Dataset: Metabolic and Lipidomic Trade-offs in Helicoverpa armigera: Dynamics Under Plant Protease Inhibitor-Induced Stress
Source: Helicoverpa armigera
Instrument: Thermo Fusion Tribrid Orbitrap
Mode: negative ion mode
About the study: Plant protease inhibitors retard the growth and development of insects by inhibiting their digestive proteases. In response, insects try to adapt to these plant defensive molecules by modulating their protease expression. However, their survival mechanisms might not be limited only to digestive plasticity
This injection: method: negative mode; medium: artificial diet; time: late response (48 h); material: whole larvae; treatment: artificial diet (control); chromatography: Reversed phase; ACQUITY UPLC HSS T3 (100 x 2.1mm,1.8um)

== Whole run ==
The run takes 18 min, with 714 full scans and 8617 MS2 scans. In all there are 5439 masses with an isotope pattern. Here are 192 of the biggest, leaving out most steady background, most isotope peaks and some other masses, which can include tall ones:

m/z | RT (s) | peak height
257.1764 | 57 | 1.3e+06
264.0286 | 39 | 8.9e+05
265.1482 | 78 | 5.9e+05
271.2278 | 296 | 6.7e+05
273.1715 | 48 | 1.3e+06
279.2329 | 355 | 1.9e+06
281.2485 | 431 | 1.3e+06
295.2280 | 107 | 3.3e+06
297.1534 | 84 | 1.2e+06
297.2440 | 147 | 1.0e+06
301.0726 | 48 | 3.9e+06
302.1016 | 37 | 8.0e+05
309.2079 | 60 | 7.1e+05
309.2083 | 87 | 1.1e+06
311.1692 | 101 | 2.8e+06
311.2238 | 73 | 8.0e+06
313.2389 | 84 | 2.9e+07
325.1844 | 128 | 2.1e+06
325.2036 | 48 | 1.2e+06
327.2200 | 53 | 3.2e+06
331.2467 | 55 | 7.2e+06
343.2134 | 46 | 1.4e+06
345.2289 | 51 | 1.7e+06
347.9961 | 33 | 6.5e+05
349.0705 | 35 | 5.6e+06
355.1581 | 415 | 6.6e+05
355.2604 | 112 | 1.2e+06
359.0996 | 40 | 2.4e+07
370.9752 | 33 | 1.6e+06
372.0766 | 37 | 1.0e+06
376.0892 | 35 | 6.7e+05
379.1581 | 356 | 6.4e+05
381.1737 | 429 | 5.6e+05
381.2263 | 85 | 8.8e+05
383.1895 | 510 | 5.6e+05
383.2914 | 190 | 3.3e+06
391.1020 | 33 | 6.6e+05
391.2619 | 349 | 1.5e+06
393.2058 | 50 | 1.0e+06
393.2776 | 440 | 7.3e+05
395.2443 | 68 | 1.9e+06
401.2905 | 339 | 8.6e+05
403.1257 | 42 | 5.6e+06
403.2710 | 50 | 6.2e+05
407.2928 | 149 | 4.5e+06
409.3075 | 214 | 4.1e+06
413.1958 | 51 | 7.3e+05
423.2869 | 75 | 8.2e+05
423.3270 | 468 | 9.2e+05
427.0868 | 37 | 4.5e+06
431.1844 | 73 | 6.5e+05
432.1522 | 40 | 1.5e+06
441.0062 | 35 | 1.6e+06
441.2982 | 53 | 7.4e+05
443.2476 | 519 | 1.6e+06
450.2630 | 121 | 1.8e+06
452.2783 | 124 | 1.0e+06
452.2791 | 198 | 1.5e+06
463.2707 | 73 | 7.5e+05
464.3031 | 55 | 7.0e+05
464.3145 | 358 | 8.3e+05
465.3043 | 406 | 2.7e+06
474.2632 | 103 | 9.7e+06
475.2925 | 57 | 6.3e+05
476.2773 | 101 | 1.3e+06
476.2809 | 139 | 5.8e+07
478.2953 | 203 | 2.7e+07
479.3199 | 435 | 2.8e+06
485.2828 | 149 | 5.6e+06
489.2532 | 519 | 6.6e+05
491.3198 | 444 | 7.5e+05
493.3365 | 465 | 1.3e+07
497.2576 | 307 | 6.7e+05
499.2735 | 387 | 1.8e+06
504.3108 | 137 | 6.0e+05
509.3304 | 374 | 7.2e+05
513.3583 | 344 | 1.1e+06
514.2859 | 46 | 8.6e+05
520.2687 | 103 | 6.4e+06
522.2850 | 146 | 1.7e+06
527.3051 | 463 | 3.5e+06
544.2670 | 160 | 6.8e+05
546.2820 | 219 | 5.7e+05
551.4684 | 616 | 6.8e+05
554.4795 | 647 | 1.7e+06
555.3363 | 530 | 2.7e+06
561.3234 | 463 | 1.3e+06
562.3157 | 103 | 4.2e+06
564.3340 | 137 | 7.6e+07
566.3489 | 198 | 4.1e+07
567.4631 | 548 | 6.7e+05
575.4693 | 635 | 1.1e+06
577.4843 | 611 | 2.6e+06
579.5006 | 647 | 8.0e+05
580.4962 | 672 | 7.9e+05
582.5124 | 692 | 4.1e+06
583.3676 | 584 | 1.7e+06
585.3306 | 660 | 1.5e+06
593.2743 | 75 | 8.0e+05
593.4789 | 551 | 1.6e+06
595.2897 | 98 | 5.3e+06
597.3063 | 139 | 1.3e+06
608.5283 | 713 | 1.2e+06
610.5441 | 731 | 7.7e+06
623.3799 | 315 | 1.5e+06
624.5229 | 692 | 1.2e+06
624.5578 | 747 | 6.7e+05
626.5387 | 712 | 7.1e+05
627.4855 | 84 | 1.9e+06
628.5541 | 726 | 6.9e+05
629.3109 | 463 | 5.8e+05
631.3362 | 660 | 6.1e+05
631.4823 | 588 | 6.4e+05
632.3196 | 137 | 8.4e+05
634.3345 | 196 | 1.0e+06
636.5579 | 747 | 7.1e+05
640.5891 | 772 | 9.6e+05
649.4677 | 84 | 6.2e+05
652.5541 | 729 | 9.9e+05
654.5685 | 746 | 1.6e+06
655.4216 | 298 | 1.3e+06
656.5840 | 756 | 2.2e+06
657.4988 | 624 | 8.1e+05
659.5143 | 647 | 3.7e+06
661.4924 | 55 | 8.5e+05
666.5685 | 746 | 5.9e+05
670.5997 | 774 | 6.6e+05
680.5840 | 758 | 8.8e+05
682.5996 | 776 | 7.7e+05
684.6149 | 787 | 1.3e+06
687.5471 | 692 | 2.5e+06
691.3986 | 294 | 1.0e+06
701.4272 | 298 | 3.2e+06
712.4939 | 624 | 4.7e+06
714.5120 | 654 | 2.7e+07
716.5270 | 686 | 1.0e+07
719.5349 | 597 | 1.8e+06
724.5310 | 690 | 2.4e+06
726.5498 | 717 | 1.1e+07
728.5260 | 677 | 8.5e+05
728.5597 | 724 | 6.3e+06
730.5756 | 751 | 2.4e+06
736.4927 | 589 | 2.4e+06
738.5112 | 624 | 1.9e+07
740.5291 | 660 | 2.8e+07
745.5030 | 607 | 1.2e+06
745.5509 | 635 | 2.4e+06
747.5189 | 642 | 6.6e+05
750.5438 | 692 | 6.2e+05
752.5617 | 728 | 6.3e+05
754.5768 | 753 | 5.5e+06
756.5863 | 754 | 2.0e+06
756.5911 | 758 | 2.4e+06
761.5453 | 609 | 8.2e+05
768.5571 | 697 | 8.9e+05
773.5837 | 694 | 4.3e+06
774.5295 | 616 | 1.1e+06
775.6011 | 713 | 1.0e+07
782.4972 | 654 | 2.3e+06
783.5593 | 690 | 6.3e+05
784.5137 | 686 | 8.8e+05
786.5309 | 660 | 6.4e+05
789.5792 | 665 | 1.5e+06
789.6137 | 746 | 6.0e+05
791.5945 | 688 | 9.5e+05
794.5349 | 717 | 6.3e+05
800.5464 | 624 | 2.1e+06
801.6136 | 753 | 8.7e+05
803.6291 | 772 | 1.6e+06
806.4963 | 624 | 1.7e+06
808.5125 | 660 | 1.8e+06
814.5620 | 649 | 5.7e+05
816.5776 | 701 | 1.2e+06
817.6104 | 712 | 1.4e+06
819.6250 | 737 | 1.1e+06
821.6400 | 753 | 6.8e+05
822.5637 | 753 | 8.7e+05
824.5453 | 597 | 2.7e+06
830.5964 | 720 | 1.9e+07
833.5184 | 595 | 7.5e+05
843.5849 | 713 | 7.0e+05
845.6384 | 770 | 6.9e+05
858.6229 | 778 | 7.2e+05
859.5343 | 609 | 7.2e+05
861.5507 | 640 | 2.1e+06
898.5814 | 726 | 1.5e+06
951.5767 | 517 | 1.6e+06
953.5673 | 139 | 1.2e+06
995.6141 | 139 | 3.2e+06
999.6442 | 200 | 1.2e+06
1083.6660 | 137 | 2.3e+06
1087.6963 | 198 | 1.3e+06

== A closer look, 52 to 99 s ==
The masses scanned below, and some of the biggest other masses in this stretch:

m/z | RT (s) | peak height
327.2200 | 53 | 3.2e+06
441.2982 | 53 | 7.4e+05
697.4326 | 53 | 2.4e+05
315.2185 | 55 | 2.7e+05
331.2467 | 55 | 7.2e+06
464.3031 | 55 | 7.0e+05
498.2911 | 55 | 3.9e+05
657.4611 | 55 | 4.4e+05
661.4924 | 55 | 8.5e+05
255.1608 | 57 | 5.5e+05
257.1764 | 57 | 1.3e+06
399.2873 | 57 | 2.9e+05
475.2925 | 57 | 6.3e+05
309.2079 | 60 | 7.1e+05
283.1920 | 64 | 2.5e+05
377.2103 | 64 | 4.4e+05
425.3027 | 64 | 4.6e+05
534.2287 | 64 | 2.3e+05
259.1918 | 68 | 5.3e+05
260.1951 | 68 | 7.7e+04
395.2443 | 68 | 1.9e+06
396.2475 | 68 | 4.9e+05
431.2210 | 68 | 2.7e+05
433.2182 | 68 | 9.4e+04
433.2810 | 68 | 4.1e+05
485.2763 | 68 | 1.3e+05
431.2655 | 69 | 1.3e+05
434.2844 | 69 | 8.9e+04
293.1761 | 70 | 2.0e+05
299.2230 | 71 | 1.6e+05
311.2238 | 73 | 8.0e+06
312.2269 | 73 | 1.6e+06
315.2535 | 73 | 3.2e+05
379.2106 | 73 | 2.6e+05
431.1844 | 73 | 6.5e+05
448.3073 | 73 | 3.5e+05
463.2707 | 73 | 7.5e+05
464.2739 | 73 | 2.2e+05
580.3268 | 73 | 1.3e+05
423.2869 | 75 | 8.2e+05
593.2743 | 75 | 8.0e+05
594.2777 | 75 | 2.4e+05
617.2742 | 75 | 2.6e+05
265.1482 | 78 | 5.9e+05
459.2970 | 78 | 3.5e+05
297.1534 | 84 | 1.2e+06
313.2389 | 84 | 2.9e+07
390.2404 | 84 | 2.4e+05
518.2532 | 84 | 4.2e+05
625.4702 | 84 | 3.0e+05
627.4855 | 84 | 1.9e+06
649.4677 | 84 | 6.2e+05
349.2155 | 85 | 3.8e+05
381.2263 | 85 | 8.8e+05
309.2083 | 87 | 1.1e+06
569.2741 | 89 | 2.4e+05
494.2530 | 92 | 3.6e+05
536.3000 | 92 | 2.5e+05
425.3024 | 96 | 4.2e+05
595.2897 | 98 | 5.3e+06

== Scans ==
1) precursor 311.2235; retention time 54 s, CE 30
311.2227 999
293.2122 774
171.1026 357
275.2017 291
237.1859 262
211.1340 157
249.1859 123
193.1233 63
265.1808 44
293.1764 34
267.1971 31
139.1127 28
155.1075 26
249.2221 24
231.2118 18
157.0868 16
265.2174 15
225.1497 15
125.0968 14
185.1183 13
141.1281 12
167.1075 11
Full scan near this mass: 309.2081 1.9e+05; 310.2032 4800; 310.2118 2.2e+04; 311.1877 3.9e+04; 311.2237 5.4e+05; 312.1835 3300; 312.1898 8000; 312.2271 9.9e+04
The ion is C18H31O4-.
Peaks: 171.1026 C9H15O3-; 193.1233 C12H17O2-; 211.1340 C12H19O3-; 237.1859 C15H25O2-; 249.1859 C16H25O2-; 265.1808 C16H25O3-; 275.2017 C18H27O2-; 293.2122 C18H29O3-; 311.2227 C18H31O4- precursor

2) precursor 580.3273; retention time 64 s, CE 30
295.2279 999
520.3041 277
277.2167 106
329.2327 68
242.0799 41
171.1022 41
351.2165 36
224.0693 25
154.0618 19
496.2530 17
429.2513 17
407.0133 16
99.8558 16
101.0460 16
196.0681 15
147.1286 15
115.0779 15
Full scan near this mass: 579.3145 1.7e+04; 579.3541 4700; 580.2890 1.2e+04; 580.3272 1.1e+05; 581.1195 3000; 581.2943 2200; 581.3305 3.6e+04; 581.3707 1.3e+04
Tentatively the lipid LPC 18:2;O (C26H50NO8P, [M+HCOO]-).
Peaks: 171.1022 C9H15O3-; 242.0799 C7H17NO6P-; 277.2167 C18H29O2-; 295.2279 C18H31O3-; 329.2327 C18H33O5-; 520.3041 C25H47NO8P-

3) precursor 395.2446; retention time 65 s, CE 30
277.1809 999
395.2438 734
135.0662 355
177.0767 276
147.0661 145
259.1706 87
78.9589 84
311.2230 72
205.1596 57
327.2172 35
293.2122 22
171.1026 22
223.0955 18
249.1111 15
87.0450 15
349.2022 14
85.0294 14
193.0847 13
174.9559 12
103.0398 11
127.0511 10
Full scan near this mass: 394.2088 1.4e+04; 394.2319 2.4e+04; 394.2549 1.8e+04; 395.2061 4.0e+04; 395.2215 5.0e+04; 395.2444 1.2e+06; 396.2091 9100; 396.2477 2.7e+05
Tentatively CC(C)(C)c1cc(CCC(=O)OCC(CO)(CO)CO)cc(C(C)(C)C)c1O (C22H36O6, [M-H]-).
Candidates for C22H36O6 [M-H]-, with the chance of each: CC(C)(C)c1cc(CCC(=O)OCC(CO)(CO)CO)cc(C(C)(C)C)c1O, p=0.67; other, p=0.33
Peaks: 135.0662 C5H11O4-; 147.0661 C6H11O4-; 177.0767 C7H13O5-; 205.1596 C14H21O-; 259.1706 C17H23O2-; 277.1809 C17H25O3-; 311.2230 C18H31O4-; 395.2438 C22H35O6- precursor

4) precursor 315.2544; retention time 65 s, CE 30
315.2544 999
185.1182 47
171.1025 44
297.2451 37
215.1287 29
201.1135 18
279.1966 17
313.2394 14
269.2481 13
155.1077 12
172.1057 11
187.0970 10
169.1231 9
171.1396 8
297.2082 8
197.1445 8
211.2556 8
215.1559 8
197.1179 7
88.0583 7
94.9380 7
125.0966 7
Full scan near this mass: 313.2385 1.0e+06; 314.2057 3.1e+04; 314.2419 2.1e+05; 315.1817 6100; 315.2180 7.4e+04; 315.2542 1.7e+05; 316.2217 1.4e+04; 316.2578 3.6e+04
The ion is C18H35O4-. Class: Fatty Acyls.
Peaks: 125.0966 C8H13O-; 155.1077 C9H15O2-; 169.1231 C10H17O2-; 171.1025 C9H15O3-; 171.1396 C10H19O2-; 185.1182 C10H17O3-; 187.0970 C9H15O4-; 201.1135 C10H17O4-; 215.1287 C11H19O4-; 269.2481 C17H33O2-; 297.2451 C18H33O3-; 315.2544 C18H35O4- precursor

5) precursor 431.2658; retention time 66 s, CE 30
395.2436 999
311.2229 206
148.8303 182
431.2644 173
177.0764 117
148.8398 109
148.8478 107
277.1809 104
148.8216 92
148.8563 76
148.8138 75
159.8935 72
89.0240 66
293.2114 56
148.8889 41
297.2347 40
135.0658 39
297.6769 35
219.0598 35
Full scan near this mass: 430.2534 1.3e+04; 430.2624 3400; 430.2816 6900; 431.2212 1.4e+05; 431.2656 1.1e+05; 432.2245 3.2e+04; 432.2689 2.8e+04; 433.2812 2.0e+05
Tentative composition C22H39O8-. This scan alone may not settle the call. The spectrum may be mixed.
Peaks: 89.0240 C3H5O3-; 177.0764 C7H13O5-; 293.2114 C18H29O3-; 311.2229 C18H31O4-; 395.2436 C22H35O6-; 431.2644 C22H39O8- precursor

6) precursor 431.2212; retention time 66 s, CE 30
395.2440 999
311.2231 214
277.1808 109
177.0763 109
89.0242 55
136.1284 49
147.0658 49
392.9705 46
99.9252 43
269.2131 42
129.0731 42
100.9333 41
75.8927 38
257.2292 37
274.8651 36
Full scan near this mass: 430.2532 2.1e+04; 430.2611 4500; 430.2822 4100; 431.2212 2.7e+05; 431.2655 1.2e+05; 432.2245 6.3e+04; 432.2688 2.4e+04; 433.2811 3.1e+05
Appears at about the same time as scan 3, and together they fit one molecule, C22H36O6, as [M-H]- there and [M+Cl]- here. So this ion is probably C22H36ClO6-.
Candidates for C22H36O6 [M+Cl]-, with the chance of each: CC(C)(C)c1cc(CCC(=O)OCC(CO)(CO)CO)cc(C(C)(C)C)c1O, p=0.51; CC(C)(C)c1cc(CCC(=O)C(O)C(CO)(CO)CO)cc(C(C)(C)C)c1O, p=0.04; CCCCc1cc(CCC(=O)OCC(CO)(CO)CO)cc(CCCC)c1O, p=0.03; other, p=0.42
Peaks: 89.0242 C3H5O3-; 147.0658 C6H11O4-; 177.0763 C7H13O5-; 269.2131 C16H29O3-; 277.1808 C17H25O3-; 311.2231 C18H31O4-; 395.2440 C22H35O6-

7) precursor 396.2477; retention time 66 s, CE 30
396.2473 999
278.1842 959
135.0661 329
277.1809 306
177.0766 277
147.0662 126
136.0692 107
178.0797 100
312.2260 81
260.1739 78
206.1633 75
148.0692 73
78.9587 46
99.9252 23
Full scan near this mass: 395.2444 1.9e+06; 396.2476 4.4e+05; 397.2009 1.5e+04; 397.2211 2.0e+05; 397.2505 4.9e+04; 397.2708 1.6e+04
Tentative composition C22H35O6-. The selected precursor is its M+1 isotope peak.

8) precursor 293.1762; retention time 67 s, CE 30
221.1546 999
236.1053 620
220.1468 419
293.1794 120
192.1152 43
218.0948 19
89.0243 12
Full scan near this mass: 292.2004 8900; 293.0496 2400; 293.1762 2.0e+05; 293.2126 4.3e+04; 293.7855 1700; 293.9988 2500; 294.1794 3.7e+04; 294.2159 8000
Tentatively CC(C)(C)C1=CC(O)(CCC(=O)O)C=C(C(C)(C)C)C1=O or a related isomer (C17H26O4, [M-H]-). Class: Prenol lipids.
Candidates for C17H26O4 [M-H]-, with the chance of each: CC(C)(C)C1=CC(O)(CCC(=O)O)C=C(C(C)(C)C)C1=O, p=0.34; 2-(3,5-ditert-butyl-4-hydroxyphenoxy)propanoic acid, CC(Oc1cc(C(C)(C)C)c(O)c(C(C)(C)C)c1)C(=O)O, p=0.10; other, p=0.56
Peaks: 220.1468 C14H20O2-•; 221.1546 C14H21O2-; 236.1053 C13H16O4-•

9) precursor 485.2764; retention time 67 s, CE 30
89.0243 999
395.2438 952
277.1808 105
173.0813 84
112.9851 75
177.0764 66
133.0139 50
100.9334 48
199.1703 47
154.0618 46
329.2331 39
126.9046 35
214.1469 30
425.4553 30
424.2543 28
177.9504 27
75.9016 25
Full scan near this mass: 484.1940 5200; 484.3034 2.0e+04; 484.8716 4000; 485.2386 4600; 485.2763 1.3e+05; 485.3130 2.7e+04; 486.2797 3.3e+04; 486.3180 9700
Tentative composition C25H41O9-. Another ion of the same compound would help confirm this.
Peaks: 89.0243 C3H5O3-; 133.0139 C4H5O5-; 173.0813 C8H13O4-; 177.0764 C7H13O5-; 199.1703 C12H23O2-; 277.1808 C17H25O3-; 395.2438 C22H35O6-

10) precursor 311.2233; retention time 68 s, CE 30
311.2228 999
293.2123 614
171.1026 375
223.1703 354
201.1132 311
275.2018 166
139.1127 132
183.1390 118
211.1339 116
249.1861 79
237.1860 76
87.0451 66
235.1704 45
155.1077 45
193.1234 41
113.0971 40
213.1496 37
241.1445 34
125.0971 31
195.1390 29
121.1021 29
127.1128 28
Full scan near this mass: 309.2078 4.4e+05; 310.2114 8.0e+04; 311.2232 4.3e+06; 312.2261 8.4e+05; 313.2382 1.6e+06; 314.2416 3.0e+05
The ion is C18H31O4-. Class: Fatty Acyls.
Peaks: 87.0451 C4H7O2-; 113.0971 C7H13O-; 121.1021 C9H13-; 125.0971 C8H13O-; 127.1128 C8H15O-; 139.1127 C9H15O-; 155.1077 C9H15O2-; 171.1026 C9H15O3-; 183.1390 C11H19O2-; 193.1234 C12H17O2-; 195.1390 C12H19O2-; 201.1132 C10H17O4-; 211.1339 C12H19O3-; 213.1496 C12H21O3-; 223.1703 C14H23O2-; 235.1704 C15H23O2-; 237.1860 C15H25O2-; 241.1445 C13H21O4-; 249.1861 C16H25O2-; 275.2018 C18H27O2-; 293.2123 C18H29O3-; 311.2228 C18H31O4- precursor

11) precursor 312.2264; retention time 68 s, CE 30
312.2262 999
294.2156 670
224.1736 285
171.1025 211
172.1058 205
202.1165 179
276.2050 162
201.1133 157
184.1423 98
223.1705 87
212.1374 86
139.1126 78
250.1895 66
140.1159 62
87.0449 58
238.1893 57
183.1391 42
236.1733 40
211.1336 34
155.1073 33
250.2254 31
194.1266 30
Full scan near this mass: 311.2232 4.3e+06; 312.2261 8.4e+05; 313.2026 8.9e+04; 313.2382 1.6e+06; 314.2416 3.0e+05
The ion is C18H31O4-. The selected precursor is its M+1 isotope peak.

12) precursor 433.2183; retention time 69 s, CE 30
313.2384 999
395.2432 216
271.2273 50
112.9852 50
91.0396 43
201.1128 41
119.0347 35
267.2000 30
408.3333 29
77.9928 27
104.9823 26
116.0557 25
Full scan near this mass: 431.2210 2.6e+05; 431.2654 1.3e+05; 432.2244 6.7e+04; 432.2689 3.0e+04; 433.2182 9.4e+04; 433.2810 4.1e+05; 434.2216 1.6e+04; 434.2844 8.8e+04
Tentative composition C22H36ClO6-. The selected precursor is its M+2 isotope peak. The spectrum may be mixed.

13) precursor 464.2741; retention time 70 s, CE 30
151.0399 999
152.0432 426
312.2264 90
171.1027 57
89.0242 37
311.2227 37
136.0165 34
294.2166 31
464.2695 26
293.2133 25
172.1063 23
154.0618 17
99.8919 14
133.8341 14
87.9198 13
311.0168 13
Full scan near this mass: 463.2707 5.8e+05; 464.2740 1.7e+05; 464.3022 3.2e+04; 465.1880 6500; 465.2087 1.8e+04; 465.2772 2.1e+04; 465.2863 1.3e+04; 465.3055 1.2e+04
Likely formula C26H40O7 ([M-H]-, ion C26H39O7-). The selected precursor is its M+1 isotope peak.

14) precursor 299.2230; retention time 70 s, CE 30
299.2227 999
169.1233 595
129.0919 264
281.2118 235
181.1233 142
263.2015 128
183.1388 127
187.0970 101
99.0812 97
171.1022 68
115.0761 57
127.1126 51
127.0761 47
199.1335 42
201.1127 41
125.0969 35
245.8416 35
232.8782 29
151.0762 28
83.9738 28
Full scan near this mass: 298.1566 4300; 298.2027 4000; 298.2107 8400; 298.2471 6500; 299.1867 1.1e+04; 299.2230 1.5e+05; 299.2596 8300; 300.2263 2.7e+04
Tentatively the lipid FA 17:1;O2 (C17H32O4, [M-H]-).
Peaks: 99.0812 C6H11O-; 115.0761 C6H11O2-; 125.0969 C8H13O-; 127.0761 C7H11O2-; 127.1126 C8H15O-; 129.0919 C7H13O2-; 151.0762 C9H11O2-; 169.1233 C10H17O2-; 171.1022 C9H15O3-; 181.1233 C11H17O2-; 183.1388 C11H19O2-; 187.0970 C9H15O4-; 199.1335 C11H19O3-; 201.1127 C10H17O4-; 263.2015 C17H27O2-; 281.2118 C17H29O3-; 299.2227 C17H31O4- precursor

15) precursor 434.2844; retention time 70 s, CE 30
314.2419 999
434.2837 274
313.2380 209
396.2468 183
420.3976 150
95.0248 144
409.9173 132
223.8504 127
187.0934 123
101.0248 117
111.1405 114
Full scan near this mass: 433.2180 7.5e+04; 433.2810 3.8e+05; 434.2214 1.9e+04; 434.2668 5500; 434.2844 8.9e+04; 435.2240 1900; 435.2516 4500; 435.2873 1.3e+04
The ion is C22H41O8-. The selected precursor is its M+1 isotope peak.

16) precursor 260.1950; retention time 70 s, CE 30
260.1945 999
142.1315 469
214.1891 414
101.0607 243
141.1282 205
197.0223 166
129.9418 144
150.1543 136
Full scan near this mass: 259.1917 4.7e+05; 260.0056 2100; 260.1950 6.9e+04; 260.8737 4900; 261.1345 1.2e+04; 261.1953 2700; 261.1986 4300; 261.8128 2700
The ion is C14H27O4-. The selected precursor is its M+1 isotope peak.

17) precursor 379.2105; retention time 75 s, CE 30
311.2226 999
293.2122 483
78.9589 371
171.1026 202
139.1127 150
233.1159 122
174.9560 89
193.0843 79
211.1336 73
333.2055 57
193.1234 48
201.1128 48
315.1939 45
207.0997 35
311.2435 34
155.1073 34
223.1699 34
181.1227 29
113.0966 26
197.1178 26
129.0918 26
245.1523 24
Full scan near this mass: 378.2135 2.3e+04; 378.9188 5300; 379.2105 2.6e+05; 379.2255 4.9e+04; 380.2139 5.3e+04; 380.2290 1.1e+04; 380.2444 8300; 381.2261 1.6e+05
The ion is C19H32NaO6-. Another ion of the same compound would help confirm this.
Peaks: 139.1127 C9H15O-; 171.1026 C9H15O3-; 193.0843 C9H14NaO3-; 193.1234 C12H17O2-; 201.1128 C10H17O4-; 211.1336 C12H19O3-; 233.1159 C12H18NaO3-; 293.2122 C18H29O3-; 311.2226 C18H31O4-; 315.1939 C18H28NaO3-; 333.2055 C18H30NaO4-

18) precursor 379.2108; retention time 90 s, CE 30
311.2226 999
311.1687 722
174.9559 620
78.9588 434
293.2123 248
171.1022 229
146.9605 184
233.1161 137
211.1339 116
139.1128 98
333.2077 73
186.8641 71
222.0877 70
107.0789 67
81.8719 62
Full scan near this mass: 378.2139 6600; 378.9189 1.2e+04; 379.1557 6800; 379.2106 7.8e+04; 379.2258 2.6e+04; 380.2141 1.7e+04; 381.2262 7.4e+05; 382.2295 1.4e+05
The ion is C19H32NaO6-. Another ion of the same compound would help confirm this. Some main peaks are unassigned, so the spectrum may be mixed.

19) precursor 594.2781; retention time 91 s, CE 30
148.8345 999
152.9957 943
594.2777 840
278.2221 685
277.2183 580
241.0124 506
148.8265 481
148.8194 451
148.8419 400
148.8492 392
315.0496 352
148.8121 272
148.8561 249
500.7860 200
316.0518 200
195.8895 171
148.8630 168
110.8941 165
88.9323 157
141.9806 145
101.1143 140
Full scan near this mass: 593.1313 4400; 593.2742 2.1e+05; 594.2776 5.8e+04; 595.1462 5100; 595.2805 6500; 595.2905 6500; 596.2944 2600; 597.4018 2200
The ion is C27H46O12P-. The selected precursor is its M+1 isotope peak.

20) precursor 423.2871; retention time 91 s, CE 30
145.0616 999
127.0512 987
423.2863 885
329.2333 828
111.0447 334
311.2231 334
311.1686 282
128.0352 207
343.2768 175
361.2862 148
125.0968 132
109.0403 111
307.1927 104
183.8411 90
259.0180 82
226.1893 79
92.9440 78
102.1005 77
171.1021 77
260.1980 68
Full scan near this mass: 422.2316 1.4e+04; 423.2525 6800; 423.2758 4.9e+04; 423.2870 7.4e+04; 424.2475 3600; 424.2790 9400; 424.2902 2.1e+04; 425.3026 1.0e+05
Likely formula C23H40N2O5 ([M-H]-, ion C23H39N2O5-). Class: Carboxylic acids and derivatives.
Peaks: 109.0403 C5H5N2O-; 111.0447 C6H7O2-; 125.0968 C8H13O-; 127.0512 C5H7N2O2-; 128.0352 C5H6NO3-; 145.0616 C5H9N2O3-; 171.1021 C9H15O3-; 307.1927 C18H27O4-; 311.2231 C18H31O4-; 329.2333 C18H33O5-; 343.2768 C22H35N2O-; 361.2862 C22H37N2O2-; 423.2863 C23H39N2O5- precursor

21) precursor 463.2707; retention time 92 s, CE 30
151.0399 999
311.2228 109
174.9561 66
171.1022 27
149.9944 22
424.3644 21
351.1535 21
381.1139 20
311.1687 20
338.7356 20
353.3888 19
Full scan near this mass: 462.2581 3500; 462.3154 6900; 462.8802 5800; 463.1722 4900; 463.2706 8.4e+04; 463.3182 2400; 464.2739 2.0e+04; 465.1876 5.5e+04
Likely formula C26H40O7 ([M-H]-, ion C26H39O7-).
Peaks: 151.0399 C8H7O3-; 311.2228 C18H31O4-

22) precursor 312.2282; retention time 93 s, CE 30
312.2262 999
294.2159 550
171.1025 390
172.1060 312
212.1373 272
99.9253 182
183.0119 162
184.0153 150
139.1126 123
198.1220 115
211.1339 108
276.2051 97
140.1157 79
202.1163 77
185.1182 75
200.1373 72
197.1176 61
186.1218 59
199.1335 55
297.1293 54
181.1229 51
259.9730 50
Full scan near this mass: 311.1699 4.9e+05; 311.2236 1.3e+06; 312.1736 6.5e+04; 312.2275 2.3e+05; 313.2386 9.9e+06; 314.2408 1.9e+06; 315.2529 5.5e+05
Tentative composition C18H31O4-. The selected precursor is its M+1 isotope peak.

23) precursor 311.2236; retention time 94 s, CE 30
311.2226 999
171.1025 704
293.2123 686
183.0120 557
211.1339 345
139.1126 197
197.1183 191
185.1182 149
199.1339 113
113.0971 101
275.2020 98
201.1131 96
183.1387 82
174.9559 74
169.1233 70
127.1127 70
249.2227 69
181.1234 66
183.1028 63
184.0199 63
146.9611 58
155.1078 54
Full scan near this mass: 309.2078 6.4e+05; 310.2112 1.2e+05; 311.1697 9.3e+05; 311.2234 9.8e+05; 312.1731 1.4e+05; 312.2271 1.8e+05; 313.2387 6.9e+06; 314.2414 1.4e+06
The ion is C18H31O4-. May be an in-source fragment.
Peaks: 113.0971 C7H13O-; 127.1127 C8H15O-; 139.1126 C9H15O-; 155.1078 C9H15O2-; 169.1233 C10H17O2-; 171.1025 C9H15O3-; 181.1234 C11H17O2-; 183.1028 C10H15O3-; 183.1387 C11H19O2-; 185.1182 C10H17O3-; 197.1183 C11H17O3-; 199.1339 C11H19O3-; 201.1131 C10H17O4-; 211.1339 C12H19O3-; 249.2227 C17H29O-; 275.2020 C18H27O2-; 293.2123 C18H29O3-; 311.2226 C18H31O4- precursor

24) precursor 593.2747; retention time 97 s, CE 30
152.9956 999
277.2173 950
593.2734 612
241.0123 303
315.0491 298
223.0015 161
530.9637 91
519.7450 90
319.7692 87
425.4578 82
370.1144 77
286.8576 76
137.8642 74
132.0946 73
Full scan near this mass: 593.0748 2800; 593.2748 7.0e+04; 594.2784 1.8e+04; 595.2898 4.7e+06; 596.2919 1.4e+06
[M-H]- of LPI 18:3, C27H47O12P (rule-based lipid annotation).
Peaks: 152.9956 C3H6O5P-; 223.0015 C6H8O7P-; 241.0123 C6H10O8P-; 277.2173 C18H29O2-; 593.2734 C27H46O12P- precursor

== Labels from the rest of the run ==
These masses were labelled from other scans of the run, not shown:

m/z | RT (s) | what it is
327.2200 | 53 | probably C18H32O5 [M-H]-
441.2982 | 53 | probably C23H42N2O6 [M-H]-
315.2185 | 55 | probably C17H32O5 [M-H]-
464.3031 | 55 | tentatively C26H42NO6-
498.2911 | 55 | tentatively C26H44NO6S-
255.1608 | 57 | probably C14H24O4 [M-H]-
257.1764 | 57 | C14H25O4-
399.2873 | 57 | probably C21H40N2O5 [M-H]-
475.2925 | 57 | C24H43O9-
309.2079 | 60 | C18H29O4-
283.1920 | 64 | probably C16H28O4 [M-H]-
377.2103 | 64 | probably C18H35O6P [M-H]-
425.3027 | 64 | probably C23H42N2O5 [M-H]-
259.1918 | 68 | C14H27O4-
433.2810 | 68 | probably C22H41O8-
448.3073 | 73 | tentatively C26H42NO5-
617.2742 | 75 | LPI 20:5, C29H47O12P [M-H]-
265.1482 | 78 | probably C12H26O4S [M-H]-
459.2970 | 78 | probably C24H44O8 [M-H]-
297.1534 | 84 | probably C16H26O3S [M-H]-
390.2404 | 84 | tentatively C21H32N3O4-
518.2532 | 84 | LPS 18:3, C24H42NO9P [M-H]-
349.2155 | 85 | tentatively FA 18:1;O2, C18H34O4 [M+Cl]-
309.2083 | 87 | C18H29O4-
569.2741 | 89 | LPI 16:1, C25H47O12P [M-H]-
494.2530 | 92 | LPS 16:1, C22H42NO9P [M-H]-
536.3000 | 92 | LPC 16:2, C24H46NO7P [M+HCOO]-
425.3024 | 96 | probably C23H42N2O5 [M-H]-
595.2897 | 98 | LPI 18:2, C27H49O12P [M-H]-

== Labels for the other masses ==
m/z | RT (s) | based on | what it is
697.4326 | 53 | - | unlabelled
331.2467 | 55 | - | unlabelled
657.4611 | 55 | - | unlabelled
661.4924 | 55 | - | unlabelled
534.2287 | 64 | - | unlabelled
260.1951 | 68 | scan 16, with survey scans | probably an isotope peak of 259.1918
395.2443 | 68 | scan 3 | tentatively CC(C)(C)c1cc(CCC(=O)OCC(CO)(CO)CO)cc(C(C)(C)C)c1O, C22H36O6 [M-H]-, usually a lab contaminant
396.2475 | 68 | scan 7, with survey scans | probably an isotope peak of 395.2443
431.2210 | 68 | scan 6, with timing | probably [M+Cl]- of the molecule that gives 395.2443 (C22H36O6), usually a lab contaminant
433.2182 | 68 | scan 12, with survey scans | probably an isotope peak of 431.2210
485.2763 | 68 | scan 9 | tentatively C25H41O9-
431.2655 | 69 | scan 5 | tentatively C22H39O8- (the spectrum may be mixed)
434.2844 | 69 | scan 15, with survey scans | probably an isotope peak of 433.2810
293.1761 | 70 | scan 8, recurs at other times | tentatively CC(C)(C)C1=CC(O)(CCC(=O)O)C=C(C(C)(C)C)C1=O or an isomer, C17H26O4 [M-H]-, usually a lab contaminant (perhaps background, or a peak's tail)
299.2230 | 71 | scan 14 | tentatively FA 17:1;O2, C17H32O4 [M-H]-
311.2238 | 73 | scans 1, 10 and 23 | C18H31O4-
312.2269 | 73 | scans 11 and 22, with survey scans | probably an isotope peak of 311.2238
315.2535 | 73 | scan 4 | C18H35O4-
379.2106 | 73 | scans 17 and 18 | probably C19H32NaO6-
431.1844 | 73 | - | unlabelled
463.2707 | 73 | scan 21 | probably C26H40O7 [M-H]-
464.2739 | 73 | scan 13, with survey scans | probably an isotope peak of 463.2707
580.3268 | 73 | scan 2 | tentatively LPC 18:2;O, C26H50NO8P [M+HCOO]-
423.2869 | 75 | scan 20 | probably C23H40N2O5 [M-H]-
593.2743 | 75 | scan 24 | LPI 18:3, C27H47O12P [M-H]-
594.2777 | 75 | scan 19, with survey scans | probably an isotope peak of 593.2743
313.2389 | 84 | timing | probably [M-H]- of the molecule that gives 349.2155 (tentatively FA 18:1;O2)
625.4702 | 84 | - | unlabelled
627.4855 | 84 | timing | probably [2M-H]- of the molecule that gives 349.2155 (tentatively FA 18:1;O2)
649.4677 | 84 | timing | probably [2M+Na-2H]- of the molecule that gives 349.2155 (tentatively FA 18:1;O2)
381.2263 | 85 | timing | probably [M-H+HCOONa]- of the molecule that gives 349.2155 (tentatively FA 18:1;O2)

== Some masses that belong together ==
- At 68 s, 2 masses probably come from one molecule, tentatively CC(C)(C)c1cc(CCC(=O)OCC(CO)(CO)CO)cc(C(C)(C)C)c1O (C22H36O6), usually a lab contaminant: 395.2443 [M-H]- and 431.2210 [M+Cl]-.
- At 85 s, 5 masses probably come from one molecule, tentatively FA 18:1;O2 (C18H34O4): 349.2155 [M+Cl]-, 313.2389 [M-H]-, 381.2263 [M-H+HCOONa]-, 627.4855 [2M-H]- and 649.4677 [2M+Na-2H]-.